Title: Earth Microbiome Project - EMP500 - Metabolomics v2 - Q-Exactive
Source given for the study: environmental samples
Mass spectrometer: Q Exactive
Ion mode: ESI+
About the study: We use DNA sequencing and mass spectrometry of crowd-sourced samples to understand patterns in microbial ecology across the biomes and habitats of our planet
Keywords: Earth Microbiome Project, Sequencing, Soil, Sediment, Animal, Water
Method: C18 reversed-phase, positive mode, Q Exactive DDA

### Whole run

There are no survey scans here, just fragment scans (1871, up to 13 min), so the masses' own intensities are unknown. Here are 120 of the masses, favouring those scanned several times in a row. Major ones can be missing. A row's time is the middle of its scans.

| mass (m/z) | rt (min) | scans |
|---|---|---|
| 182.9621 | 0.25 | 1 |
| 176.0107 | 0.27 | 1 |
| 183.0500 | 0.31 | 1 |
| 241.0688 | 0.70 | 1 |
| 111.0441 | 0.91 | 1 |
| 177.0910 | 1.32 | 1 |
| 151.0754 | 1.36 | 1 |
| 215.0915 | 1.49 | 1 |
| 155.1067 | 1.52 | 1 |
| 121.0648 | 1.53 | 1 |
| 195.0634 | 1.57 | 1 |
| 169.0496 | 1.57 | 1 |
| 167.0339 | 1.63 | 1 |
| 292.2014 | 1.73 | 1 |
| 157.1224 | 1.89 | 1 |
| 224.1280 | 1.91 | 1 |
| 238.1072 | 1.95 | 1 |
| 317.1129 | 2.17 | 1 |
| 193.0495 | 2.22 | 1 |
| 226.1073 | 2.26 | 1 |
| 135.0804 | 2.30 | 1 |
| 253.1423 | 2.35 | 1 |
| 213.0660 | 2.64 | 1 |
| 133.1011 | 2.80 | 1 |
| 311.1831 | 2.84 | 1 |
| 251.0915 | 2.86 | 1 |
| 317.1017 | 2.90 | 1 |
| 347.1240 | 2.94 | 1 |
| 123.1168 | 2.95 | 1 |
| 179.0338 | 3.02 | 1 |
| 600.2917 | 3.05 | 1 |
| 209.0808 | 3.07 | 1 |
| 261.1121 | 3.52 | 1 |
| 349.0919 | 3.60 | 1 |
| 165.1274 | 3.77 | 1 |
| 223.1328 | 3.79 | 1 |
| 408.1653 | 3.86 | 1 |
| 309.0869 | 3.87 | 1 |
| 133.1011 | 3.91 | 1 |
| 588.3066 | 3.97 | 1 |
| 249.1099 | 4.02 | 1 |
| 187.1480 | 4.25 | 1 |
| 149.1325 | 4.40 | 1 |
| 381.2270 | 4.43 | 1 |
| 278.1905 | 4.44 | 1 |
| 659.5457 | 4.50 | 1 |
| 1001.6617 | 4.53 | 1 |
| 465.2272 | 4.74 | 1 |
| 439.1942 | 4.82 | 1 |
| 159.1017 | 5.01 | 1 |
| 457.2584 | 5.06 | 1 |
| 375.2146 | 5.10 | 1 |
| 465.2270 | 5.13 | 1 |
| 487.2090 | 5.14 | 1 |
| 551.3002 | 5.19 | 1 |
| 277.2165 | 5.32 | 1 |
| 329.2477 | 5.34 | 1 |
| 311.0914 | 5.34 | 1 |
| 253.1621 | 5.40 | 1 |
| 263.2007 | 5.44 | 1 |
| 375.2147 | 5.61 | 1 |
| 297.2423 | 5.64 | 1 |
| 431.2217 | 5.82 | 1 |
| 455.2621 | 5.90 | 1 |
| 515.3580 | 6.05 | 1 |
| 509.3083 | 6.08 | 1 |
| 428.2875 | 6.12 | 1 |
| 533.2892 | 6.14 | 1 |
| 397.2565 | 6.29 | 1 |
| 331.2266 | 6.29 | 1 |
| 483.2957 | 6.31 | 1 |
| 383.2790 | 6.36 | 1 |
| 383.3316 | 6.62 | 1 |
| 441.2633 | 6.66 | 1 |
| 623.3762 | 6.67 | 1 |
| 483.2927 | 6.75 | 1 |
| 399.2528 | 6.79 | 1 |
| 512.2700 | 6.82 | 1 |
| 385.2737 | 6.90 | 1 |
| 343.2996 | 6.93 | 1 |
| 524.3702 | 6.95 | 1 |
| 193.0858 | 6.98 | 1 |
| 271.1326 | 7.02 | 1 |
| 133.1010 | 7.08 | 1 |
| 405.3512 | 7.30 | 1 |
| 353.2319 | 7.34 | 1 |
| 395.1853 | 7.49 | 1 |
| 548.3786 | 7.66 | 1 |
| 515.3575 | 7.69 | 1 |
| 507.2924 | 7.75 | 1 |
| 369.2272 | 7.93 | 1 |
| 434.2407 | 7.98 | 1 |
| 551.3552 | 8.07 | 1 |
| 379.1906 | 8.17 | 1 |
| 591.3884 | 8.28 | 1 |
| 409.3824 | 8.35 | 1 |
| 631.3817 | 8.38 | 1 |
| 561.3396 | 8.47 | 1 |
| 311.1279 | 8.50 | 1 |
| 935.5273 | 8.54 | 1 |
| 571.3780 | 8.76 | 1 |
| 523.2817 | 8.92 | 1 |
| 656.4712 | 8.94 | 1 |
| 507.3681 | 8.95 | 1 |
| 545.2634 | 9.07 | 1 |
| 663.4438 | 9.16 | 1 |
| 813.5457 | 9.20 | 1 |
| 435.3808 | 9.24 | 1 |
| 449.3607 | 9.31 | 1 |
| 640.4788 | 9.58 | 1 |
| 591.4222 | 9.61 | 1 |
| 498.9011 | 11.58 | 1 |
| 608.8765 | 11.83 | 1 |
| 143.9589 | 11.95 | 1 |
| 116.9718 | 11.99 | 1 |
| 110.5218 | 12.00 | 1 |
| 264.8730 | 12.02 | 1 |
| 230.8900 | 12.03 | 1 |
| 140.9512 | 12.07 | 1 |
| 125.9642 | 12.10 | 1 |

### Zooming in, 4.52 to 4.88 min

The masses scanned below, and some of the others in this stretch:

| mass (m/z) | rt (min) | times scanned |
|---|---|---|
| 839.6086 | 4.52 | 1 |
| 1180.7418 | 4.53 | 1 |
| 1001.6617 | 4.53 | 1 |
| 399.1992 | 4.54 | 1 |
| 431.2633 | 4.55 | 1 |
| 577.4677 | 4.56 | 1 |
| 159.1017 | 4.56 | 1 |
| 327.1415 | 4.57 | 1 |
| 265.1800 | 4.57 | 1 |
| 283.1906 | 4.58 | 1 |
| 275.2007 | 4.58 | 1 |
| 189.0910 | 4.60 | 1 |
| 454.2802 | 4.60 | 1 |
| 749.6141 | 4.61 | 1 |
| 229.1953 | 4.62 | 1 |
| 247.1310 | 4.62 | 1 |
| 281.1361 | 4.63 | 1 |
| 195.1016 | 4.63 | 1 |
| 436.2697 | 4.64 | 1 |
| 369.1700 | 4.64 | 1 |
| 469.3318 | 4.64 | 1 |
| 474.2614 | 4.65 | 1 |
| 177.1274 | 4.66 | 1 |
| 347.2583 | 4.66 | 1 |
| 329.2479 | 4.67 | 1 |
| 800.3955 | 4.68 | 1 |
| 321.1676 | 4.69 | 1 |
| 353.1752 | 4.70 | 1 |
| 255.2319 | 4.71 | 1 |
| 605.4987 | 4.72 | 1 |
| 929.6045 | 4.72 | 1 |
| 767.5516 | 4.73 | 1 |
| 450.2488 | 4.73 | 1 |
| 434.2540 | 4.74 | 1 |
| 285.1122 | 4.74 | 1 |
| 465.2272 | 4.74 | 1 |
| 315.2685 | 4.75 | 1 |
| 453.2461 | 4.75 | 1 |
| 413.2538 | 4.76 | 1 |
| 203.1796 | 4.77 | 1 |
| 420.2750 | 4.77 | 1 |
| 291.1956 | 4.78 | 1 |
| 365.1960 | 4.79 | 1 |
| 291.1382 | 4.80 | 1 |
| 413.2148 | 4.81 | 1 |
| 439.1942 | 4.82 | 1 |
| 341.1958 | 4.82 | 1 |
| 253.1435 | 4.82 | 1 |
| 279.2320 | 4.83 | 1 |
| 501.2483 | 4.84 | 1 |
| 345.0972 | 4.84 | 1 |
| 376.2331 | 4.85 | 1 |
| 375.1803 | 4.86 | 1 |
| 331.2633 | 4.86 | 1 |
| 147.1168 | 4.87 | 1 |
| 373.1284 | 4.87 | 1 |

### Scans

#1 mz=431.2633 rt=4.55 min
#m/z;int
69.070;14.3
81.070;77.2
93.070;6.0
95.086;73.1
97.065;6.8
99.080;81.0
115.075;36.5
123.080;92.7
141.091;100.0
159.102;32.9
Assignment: C22H39O8+; most likely C22H38O8 as [M+H]+. No structure assigned. (p = 0.73).
Peak assignments:
  159.102: C8H15O3+
  141.091: C8H13O2+
  123.080: C8H11O+
  115.075: C6H11O2+
  99.080: C6H11O+
  97.065: C6H9O+
  95.086: C7H11+
  93.070: C7H9+
  81.070: C6H9+
  69.070: C5H9+

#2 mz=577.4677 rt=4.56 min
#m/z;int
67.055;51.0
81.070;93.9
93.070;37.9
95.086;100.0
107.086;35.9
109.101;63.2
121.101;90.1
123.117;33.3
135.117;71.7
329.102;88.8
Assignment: C32H65O8+; most likely C32H64O8 as [M+H]+. No structure assigned. (p = 0.85).
Peak assignments:
  135.117: C10H15+
  123.117: C9H15+
  109.101: C8H13+
  107.086: C8H11+
  95.086: C7H11+
  93.070: C7H9+
  81.070: C6H9+
  67.055: C5H7+
Candidates for C32H64O8 [M+H]+, with the chance of each:
  OCC1(CO)CCCCCCCCCCCCCCCCCCCCC(CO)(CO)C(CO)(CO)C1(CO)CO 0.21
  cyclodotriacontane-1,1,2,2,3,3,4,4-octol, OC1(O)CCCCCCCCCCCCCCCCCCCCCCCCCCCCC(O)(O)C(O)(O)C1(O)O 0.07
  other 0.72

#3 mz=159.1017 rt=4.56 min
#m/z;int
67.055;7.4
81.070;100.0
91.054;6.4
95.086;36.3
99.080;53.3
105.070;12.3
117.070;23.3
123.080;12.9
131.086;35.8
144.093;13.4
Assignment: Ion formula C8H15O3+; adduct and structure open. (p = 1.00).
Peak assignments:
  123.080: C8H11O+ loss of 2 H2O
  105.070: C8H9+ loss of 3 H2O
  99.080: C6H11O+ loss of C2H4O2
  95.086: C7H11+ loss of CH2O2 + H2O
  91.054: C7H7+
  81.070: C6H9+ loss of C2H6O3
  67.055: C5H7+ loss of C3H8O3

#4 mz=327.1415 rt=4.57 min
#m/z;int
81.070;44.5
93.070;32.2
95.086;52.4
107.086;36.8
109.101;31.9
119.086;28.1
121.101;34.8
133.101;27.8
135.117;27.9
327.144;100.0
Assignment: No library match. Ranked ion formulas (unconfirmed): C14H24NaO7+ 0.29; C20H23O2S+ 0.15. Low-mass fragments fit 135.117 C10H15+, 133.101 C10H13+, 119.086 C9H11+, 109.101 C8H13+, 107.086 C8H11+, 95.086 C7H11+, 93.070 C7H9+, 81.070 C6H9+.

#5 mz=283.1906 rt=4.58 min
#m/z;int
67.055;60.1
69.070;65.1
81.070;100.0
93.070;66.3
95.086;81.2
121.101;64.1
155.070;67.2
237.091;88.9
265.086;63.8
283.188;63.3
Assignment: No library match. No formula scored well. Low-mass fragments fit 155.070 C8H11O3+, 95.086 C7H11+, 93.070 C7H9+, 81.070 C6H9+, 69.070 C5H9+, 67.055 C5H7+.

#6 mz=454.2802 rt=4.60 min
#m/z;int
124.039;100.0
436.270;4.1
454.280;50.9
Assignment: Best ion formula, uncertain: C24H40NO7+. (p = 0.75).
Peak assignments:
  454.280: precursor
  436.270: C24H38NO6+ loss of H2O
  124.039: C6H6NO2+

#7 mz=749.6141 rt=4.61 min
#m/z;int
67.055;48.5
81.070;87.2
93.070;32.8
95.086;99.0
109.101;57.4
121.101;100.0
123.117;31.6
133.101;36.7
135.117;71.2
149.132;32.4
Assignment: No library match. Ranked ion formulas (unconfirmed): C42H85O10+ 0.64. If right, neutral C42H84O10, [M+H]+. Under C42H85O10+: fragment formulas: 149.132 C11H17+, 135.117 C10H15+, 133.101 C10H13+, 123.117 C9H15+, 109.101 C8H13+, 95.086 C7H11+, 93.070 C7H9+, 81.070 C6H9+, 67.055 C5H7+.

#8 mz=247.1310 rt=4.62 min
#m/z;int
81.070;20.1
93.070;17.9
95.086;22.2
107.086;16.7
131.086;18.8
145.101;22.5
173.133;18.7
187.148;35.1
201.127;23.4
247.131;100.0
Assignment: Best ion formula, uncertain: C13H20NaO3+. This ion alone may not settle the call. (p = 0.67).
Peak assignments:
  247.131: precursor
  173.133: C13H17+
  145.101: C11H13+
  131.086: C10H11+
  107.086: C8H11+
  95.086: C7H11+
  93.070: C7H9+
  81.070: C6H9+

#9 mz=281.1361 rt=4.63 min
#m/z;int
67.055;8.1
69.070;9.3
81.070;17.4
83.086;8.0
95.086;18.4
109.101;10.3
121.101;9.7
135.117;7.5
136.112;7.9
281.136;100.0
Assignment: C13H22NaO5+; most likely C13H22O5 as [M+Na]+. No structure assigned. (p = 0.72).
Peak assignments:
  281.136: precursor
  135.117: C10H15+
  109.101: C8H13+
  95.086: C7H11+
  83.086: C6H11+
  81.070: C6H9+
  69.070: C5H9+
  67.055: C5H7+

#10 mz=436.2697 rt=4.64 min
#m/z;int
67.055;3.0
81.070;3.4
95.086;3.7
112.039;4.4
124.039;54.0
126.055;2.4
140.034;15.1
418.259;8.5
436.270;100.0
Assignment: Best ion formula, uncertain: C24H38NO6+. This ion alone may not settle the call. (p = 0.70).
Peak assignments:
  436.270: precursor
  418.259: C24H36NO5+ loss of H2O
  140.034: C6H6NO3+
  126.055: C6H8NO2+
  124.039: C6H6NO2+
  112.039: C5H6NO2+
  95.086: C7H11+
  81.070: C6H9+
  67.055: C5H7+

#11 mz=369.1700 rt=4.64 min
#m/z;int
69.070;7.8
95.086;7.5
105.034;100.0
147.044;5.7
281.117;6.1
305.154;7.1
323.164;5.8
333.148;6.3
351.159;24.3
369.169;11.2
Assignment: Ion formula C22H25O5+; adduct and structure open. (p = 0.99).
Peak assignments:
  369.169: precursor
  351.159: C22H23O4+ loss of H2O
  333.148: C22H21O3+ loss of 2 H2O
  323.164: C21H23O3+ loss of CH2O2
  305.154: C21H21O2+ loss of CH2O2 + H2O
  281.117: C18H17O3+ loss of C4H8O2
  147.044: C9H7O2+
  105.034: C7H5O+
  95.086: C7H11+
  69.070: C5H9+

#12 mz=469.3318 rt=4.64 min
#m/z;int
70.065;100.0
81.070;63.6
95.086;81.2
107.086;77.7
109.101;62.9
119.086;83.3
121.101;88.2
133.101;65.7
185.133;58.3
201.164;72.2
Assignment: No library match. No formula scored well. Low-mass fragments fit 133.101 C10H13+, 119.086 C9H11+, 109.101 C8H13+, 107.086 C8H11+, 95.086 C7H11+, 81.070 C6H9+, 70.065 C4H8N+. Possible markers: 70.065 (proline immonium).

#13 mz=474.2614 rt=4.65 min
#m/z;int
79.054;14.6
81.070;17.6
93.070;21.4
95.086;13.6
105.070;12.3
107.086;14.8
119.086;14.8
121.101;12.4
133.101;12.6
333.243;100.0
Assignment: LPE 18:4, C23H40NO7P, [M+H]+; lysophosphatidylethanolamine by its class-specific fragments. Double-bond position and branching are not determined.
Peak assignments:
  333.243: C21H33O3+
  133.101: C10H13+
  119.086: C9H11+
  107.086: C8H11+
  105.070: C8H9+
  95.086: C7H11+
  93.070: C7H9+
  81.070: C6H9+
  79.054: C6H7+

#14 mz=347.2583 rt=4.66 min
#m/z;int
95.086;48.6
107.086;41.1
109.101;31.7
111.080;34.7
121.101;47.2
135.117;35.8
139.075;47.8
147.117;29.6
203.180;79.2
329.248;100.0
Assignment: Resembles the [M+H-H2O]+ spectrum of Deoxycholic acid (CC(CCC(=O)O)C1CCC2C3CCC4CC(O)CCC4(C)C3CC(O)C12C, m/z 375.2894); the precursor differs by -C2H4. (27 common, 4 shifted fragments) Ion formula C22H35O3+. The link is tentative.
Peak assignments:
  329.248: C22H33O2+ loss of H2O
  203.180: C15H23+
  147.117: C11H15+
  135.117: C10H15+
  109.101: C8H13+
  107.086: C8H11+
  95.086: C7H11+

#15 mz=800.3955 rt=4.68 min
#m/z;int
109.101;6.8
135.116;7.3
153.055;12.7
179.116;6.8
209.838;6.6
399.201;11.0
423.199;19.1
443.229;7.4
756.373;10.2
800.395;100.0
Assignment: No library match. No formula scored well. Low-mass fragments fit 153.055 C8H9O3+, 135.116 C10H15+, 109.101 C8H13+.

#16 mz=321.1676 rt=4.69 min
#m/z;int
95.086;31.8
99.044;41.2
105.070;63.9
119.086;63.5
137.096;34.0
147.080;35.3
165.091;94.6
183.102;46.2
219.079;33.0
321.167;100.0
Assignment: Best ion formula, uncertain: C16H26NaO5+. This ion alone may not settle the call. (p = 0.78).
Peak assignments:
  321.167: precursor
  183.102: C10H15O3+
  165.091: C10H13O2+
  147.080: C10H11O+
  137.096: C9H13O+
  119.086: C9H11+
  105.070: C8H9+
  99.044: C5H7O2+
  95.086: C7H11+

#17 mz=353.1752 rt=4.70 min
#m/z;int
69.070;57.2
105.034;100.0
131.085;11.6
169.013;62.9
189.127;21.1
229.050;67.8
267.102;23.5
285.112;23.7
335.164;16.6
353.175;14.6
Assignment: Best ion formula, uncertain: C22H25O4+. (p = 0.70).
Peak assignments:
  353.175: precursor
  335.164: C22H23O3+ loss of H2O
  285.112: C17H17O4+ loss of C5H8
  267.102: C17H15O3+ loss of C5H10O
  229.050: C13H9O4+
  189.127: C13H17O+
  131.085: C10H11+
  105.034: C7H5O+
  69.070: C5H9+

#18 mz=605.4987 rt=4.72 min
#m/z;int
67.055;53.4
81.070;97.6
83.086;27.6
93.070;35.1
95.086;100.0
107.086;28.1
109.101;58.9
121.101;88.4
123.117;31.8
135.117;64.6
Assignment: C34H69O8+; most likely C34H68O8 as [M+H]+. No structure assigned. (p = 0.93).
Peak assignments:
  135.117: C10H15+
  123.117: C9H15+
  109.101: C8H13+
  107.086: C8H11+
  95.086: C7H11+
  93.070: C7H9+
  83.086: C6H11+
  81.070: C6H9+
  67.055: C5H7+

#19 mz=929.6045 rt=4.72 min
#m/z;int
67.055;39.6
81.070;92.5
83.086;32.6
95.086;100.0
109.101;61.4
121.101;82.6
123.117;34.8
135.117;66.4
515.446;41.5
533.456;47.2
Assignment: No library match. No formula scored well. Low-mass fragments fit 135.117 C10H15+, 123.117 C9H15+, 109.101 C8H13+, 95.086 C7H11+, 83.086 C6H11+, 81.070 C6H9+, 67.055 C5H7+.

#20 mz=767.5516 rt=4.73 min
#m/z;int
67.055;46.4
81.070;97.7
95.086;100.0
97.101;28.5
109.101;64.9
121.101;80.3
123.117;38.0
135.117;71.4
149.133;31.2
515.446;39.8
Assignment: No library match. No formula scored well. Low-mass fragments fit 149.133 C11H17+, 135.117 C10H15+, 123.117 C9H15+, 109.101 C8H13+, 97.101 C7H13+, 95.086 C7H11+, 81.070 C6H9+, 67.055 C5H7+.

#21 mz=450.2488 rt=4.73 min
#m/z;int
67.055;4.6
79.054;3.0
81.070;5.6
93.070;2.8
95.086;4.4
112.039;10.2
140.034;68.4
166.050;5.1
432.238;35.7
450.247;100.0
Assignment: Ion formula C24H36NO7+; adduct and structure open. (p = 0.93).
Peak assignments:
  450.247: precursor
  432.238: C24H34NO6+ loss of H2O
  166.050: C8H8NO3+
  140.034: C6H6NO3+
  112.039: C5H6NO2+
  95.086: C7H11+
  93.070: C7H9+
  81.070: C6H9+
  79.054: C6H7+
  67.055: C5H7+

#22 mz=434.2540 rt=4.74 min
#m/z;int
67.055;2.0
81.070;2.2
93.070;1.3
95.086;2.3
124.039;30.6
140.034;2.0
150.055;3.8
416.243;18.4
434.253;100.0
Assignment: Best ion formula, uncertain: C24H36NO6+. (p = 0.88).
Peak assignments:
  434.253: precursor
  416.243: C24H34NO5+ loss of H2O
  150.055: C8H8NO2+
  140.034: C6H6NO3+
  124.039: C6H6NO2+
  95.086: C7H11+
  93.070: C7H9+
  81.070: C6H9+
  67.055: C5H7+

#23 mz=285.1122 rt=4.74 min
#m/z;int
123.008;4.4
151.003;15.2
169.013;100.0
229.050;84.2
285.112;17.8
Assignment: C17H17O4+; most likely C17H16O4 as [M+H]+. No structure assigned.

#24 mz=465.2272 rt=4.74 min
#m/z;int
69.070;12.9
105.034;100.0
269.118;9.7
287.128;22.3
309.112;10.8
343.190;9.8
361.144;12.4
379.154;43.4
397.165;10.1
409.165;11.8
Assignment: Ion formula C28H33O6+; adduct and structure open. (p = 1.00).
Peak assignments:
  409.165: C24H25O6+ loss of C4H8
  397.165: C23H25O6+ loss of C5H8
  379.154: C23H23O5+ loss of C5H10O
  361.144: C23H21O4+
  343.190: C21H27O4+
  309.112: C19H17O4+
  287.128: C17H19O4+
  269.118: C17H17O3+
  105.034: C7H5O+
  69.070: C5H9+

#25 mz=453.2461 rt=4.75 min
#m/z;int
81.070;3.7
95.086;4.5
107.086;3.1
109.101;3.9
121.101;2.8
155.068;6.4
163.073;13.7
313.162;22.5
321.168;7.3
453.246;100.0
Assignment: Best ion formula, uncertain: C22H38NaO8+. This ion alone may not settle the call. (p = 0.55).
Peak assignments:
  453.246: precursor
  321.168: C16H26NaO5+
  313.162: C14H26NaO6+
  163.073: C8H12NaO2+
  155.068: C6H12NaO3+
  109.101: C8H13+
  107.086: C8H11+
  95.086: C7H11+
  81.070: C6H9+

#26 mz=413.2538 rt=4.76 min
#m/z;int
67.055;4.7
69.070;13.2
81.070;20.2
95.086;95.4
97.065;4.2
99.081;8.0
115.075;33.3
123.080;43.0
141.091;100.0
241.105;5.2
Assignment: Ion formula C22H37O7+; adduct and structure open. (p = 0.93).
Peak assignments:
  141.091: C8H13O2+
  123.080: C8H11O+
  115.075: C6H11O2+
  99.081: C6H11O+
  97.065: C6H9O+
  95.086: C7H11+
  81.070: C6H9+
  69.070: C5H9+
  67.055: C5H7+

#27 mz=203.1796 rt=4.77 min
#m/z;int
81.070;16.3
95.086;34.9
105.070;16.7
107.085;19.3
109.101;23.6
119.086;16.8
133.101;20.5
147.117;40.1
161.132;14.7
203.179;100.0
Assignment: Ion formula C15H23+; adduct and structure open. (p = 1.00).
Peak assignments:
  203.179: precursor
  161.132: C12H17+ loss of C3H6
  147.117: C11H15+ loss of C4H8
  133.101: C10H13+ loss of C5H10
  119.086: C9H11+ loss of C6H12
  109.101: C8H13+ loss of C7H10
  107.085: C8H11+ loss of C7H12
  105.070: C8H9+ loss of C7H14
  95.086: C7H11+
  81.070: C6H9+

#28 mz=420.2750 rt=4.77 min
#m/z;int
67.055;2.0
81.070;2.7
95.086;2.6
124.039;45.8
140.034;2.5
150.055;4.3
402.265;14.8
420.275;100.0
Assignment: C24H38NO5+ fits the precursor's mass; [M+H]+ of C24H37NO5. Structure not assigned.
Peak assignments:
  420.275: precursor
  402.265: C24H36NO4+ loss of H2O
  150.055: C8H8NO2+
  140.034: C6H6NO3+
  124.039: C6H6NO2+
  95.086: C7H11+
  81.070: C6H9+
  67.055: C5H7+

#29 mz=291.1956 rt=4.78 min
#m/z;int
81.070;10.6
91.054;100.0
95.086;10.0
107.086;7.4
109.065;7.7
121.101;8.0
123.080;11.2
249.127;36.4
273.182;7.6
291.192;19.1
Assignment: Ion formula C18H27O3+; adduct and structure open. (p = 0.99).
Peak assignments:
  291.192: precursor
  123.080: C8H11O+
  109.065: C7H9O+
  107.086: C8H11+
  95.086: C7H11+
  91.054: C7H7+
  81.070: C6H9+

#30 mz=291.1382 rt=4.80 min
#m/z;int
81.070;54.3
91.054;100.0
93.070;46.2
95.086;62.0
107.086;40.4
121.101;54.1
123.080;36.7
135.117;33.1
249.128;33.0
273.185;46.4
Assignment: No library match. Ranked ion formulas (unconfirmed): C20H19O2+ 0.80. Under C20H19O2+: peaks explained: 249.128 C18H17O+, 123.080 C8H11O+, 107.086 C8H11+, 95.086 C7H11+, 93.070 C7H9+, 91.054 C7H7+, 81.070 C6H9+. Neutral losses: C2H2O to 249.128.

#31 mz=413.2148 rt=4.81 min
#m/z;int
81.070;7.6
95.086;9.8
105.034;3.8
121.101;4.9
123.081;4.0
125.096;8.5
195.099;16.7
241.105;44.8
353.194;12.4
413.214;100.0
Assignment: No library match. Ranked ion formulas (unconfirmed): C19H34NaO8+ 0.29. Neutral losses: C2H4O2 to 353.194. Low-mass fragments fit 125.096 C8H13O+, 123.081 C8H11O+, 95.086 C7H11+, 81.070 C6H9+.

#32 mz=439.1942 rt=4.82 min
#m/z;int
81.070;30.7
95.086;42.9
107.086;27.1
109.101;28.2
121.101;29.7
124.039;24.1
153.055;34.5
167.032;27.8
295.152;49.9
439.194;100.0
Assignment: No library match. Ranked ion formulas (unconfirmed): C20H32NaO9+ 0.16. Low-mass fragments fit 153.055 C8H9O3+, 124.039 C6H6NO2+, 109.101 C8H13+, 107.086 C8H11+, 95.086 C7H11+, 81.070 C6H9+.

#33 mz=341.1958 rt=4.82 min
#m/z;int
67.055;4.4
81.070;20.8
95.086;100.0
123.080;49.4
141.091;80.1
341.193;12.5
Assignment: Ion formula C18H29O6+; adduct and structure open. (p = 0.98).
Peak assignments:
  341.193: precursor
  141.091: C8H13O2+
  123.080: C8H11O+
  95.086: C7H11+
  81.070: C6H9+
  67.055: C5H7+

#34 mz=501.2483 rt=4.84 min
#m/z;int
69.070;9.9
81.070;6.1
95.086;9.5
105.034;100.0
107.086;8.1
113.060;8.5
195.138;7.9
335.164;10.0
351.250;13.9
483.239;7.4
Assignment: Ion formula C28H37O8+; adduct and structure open. (p = 0.96).
Peak assignments:
  483.239: C28H35O7+ loss of H2O
  335.164: C22H23O3+
  195.138: C12H19O2+
  113.060: C6H9O2+
  107.086: C8H11+
  105.034: C7H5O+
  95.086: C7H11+
  81.070: C6H9+
  69.070: C5H9+

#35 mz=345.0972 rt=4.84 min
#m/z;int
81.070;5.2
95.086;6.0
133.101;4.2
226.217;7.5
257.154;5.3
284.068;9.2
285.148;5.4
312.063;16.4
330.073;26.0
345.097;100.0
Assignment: C18H17O7+; most likely C18H16O7 as [M+H]+. No structure assigned. (p = 1.00).
Peak assignments:
  345.097: precursor
  330.073: C17H14O7+•
  312.063: C17H12O6+•
  284.068: C16H12O5+•
  133.101: C10H13+
  95.086: C7H11+
  81.070: C6H9+
Candidates for C18H16O7 [M+H]+, with the chance of each:
  Eupatilin, COc1ccc(-c2cc(=O)c3c(O)c(OC)c(O)cc3o2)cc1OC 0.28
  Cirsilineol, COc1cc(-c2cc(=O)c3c(O)c(OC)c(OC)cc3o2)ccc1O 0.13
  Eupatorin, COc1ccc(-c2cc(=O)c3c(O)c(OC)c(OC)cc3o2)cc1O 0.10
  other 0.49

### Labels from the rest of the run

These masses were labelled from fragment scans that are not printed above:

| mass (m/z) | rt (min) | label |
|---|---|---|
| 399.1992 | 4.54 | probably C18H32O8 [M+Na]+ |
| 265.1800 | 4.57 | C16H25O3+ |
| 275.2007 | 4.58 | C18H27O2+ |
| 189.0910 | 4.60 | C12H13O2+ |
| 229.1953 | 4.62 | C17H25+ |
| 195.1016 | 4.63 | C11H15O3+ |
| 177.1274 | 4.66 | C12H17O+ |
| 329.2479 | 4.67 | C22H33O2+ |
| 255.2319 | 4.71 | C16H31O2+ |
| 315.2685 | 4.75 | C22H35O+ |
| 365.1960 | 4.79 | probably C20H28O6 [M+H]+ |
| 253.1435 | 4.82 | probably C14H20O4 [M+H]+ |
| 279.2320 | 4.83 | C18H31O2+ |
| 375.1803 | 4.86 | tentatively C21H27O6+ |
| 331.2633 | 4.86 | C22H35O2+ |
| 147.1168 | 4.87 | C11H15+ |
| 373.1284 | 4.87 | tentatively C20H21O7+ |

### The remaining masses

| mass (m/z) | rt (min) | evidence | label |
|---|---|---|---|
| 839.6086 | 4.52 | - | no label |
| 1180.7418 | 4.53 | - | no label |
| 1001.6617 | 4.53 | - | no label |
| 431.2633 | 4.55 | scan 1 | probably C22H38O8 [M+H]+ |
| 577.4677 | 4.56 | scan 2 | probably C32H64O8 [M+H]+ |
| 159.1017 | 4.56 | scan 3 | C8H15O3+ |
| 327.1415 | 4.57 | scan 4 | no label |
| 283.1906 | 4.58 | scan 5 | no label |
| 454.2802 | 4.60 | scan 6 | tentatively C24H40NO7+ |
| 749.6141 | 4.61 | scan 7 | no label |
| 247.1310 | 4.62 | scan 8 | tentatively C13H20NaO3+ |
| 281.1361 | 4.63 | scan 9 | probably C13H22O5 [M+Na]+ |
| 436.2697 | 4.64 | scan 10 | tentatively C24H38NO6+ |
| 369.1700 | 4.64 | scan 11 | C22H25O5+ |
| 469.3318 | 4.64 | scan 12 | no label |
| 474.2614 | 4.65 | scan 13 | LPE 18:4, C23H40NO7P [M+H]+ |
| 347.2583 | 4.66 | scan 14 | C22H35O3+ |
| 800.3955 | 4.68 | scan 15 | no label |
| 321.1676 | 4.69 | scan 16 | tentatively C16H26NaO5+ |
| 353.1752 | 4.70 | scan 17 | tentatively C22H25O4+ |
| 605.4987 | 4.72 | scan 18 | probably C34H68O8 [M+H]+ |
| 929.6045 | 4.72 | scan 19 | no label |
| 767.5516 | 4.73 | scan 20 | no label |
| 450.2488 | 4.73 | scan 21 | C24H36NO7+ |
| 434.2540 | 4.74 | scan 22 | tentatively C24H36NO6+ |
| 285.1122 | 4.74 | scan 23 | probably C17H16O4 [M+H]+ |
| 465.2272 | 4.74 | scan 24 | C28H33O6+ |
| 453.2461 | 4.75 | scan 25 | tentatively C22H38NaO8+ |
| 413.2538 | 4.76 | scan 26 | C22H37O7+ |
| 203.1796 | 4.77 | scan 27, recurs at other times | C15H23+ (perhaps background, or a peak's tail) |
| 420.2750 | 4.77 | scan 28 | probably C24H37NO5 [M+H]+ |
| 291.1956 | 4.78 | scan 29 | C18H27O3+ |
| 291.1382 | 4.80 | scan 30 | no label |
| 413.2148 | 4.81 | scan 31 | no label |
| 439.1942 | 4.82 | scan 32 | no label |
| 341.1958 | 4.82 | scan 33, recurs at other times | C18H29O6+ (perhaps background, or a peak's tail) |
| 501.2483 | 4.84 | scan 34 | C28H37O8+ |
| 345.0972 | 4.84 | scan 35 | probably C18H16O7 [M+H]+ |
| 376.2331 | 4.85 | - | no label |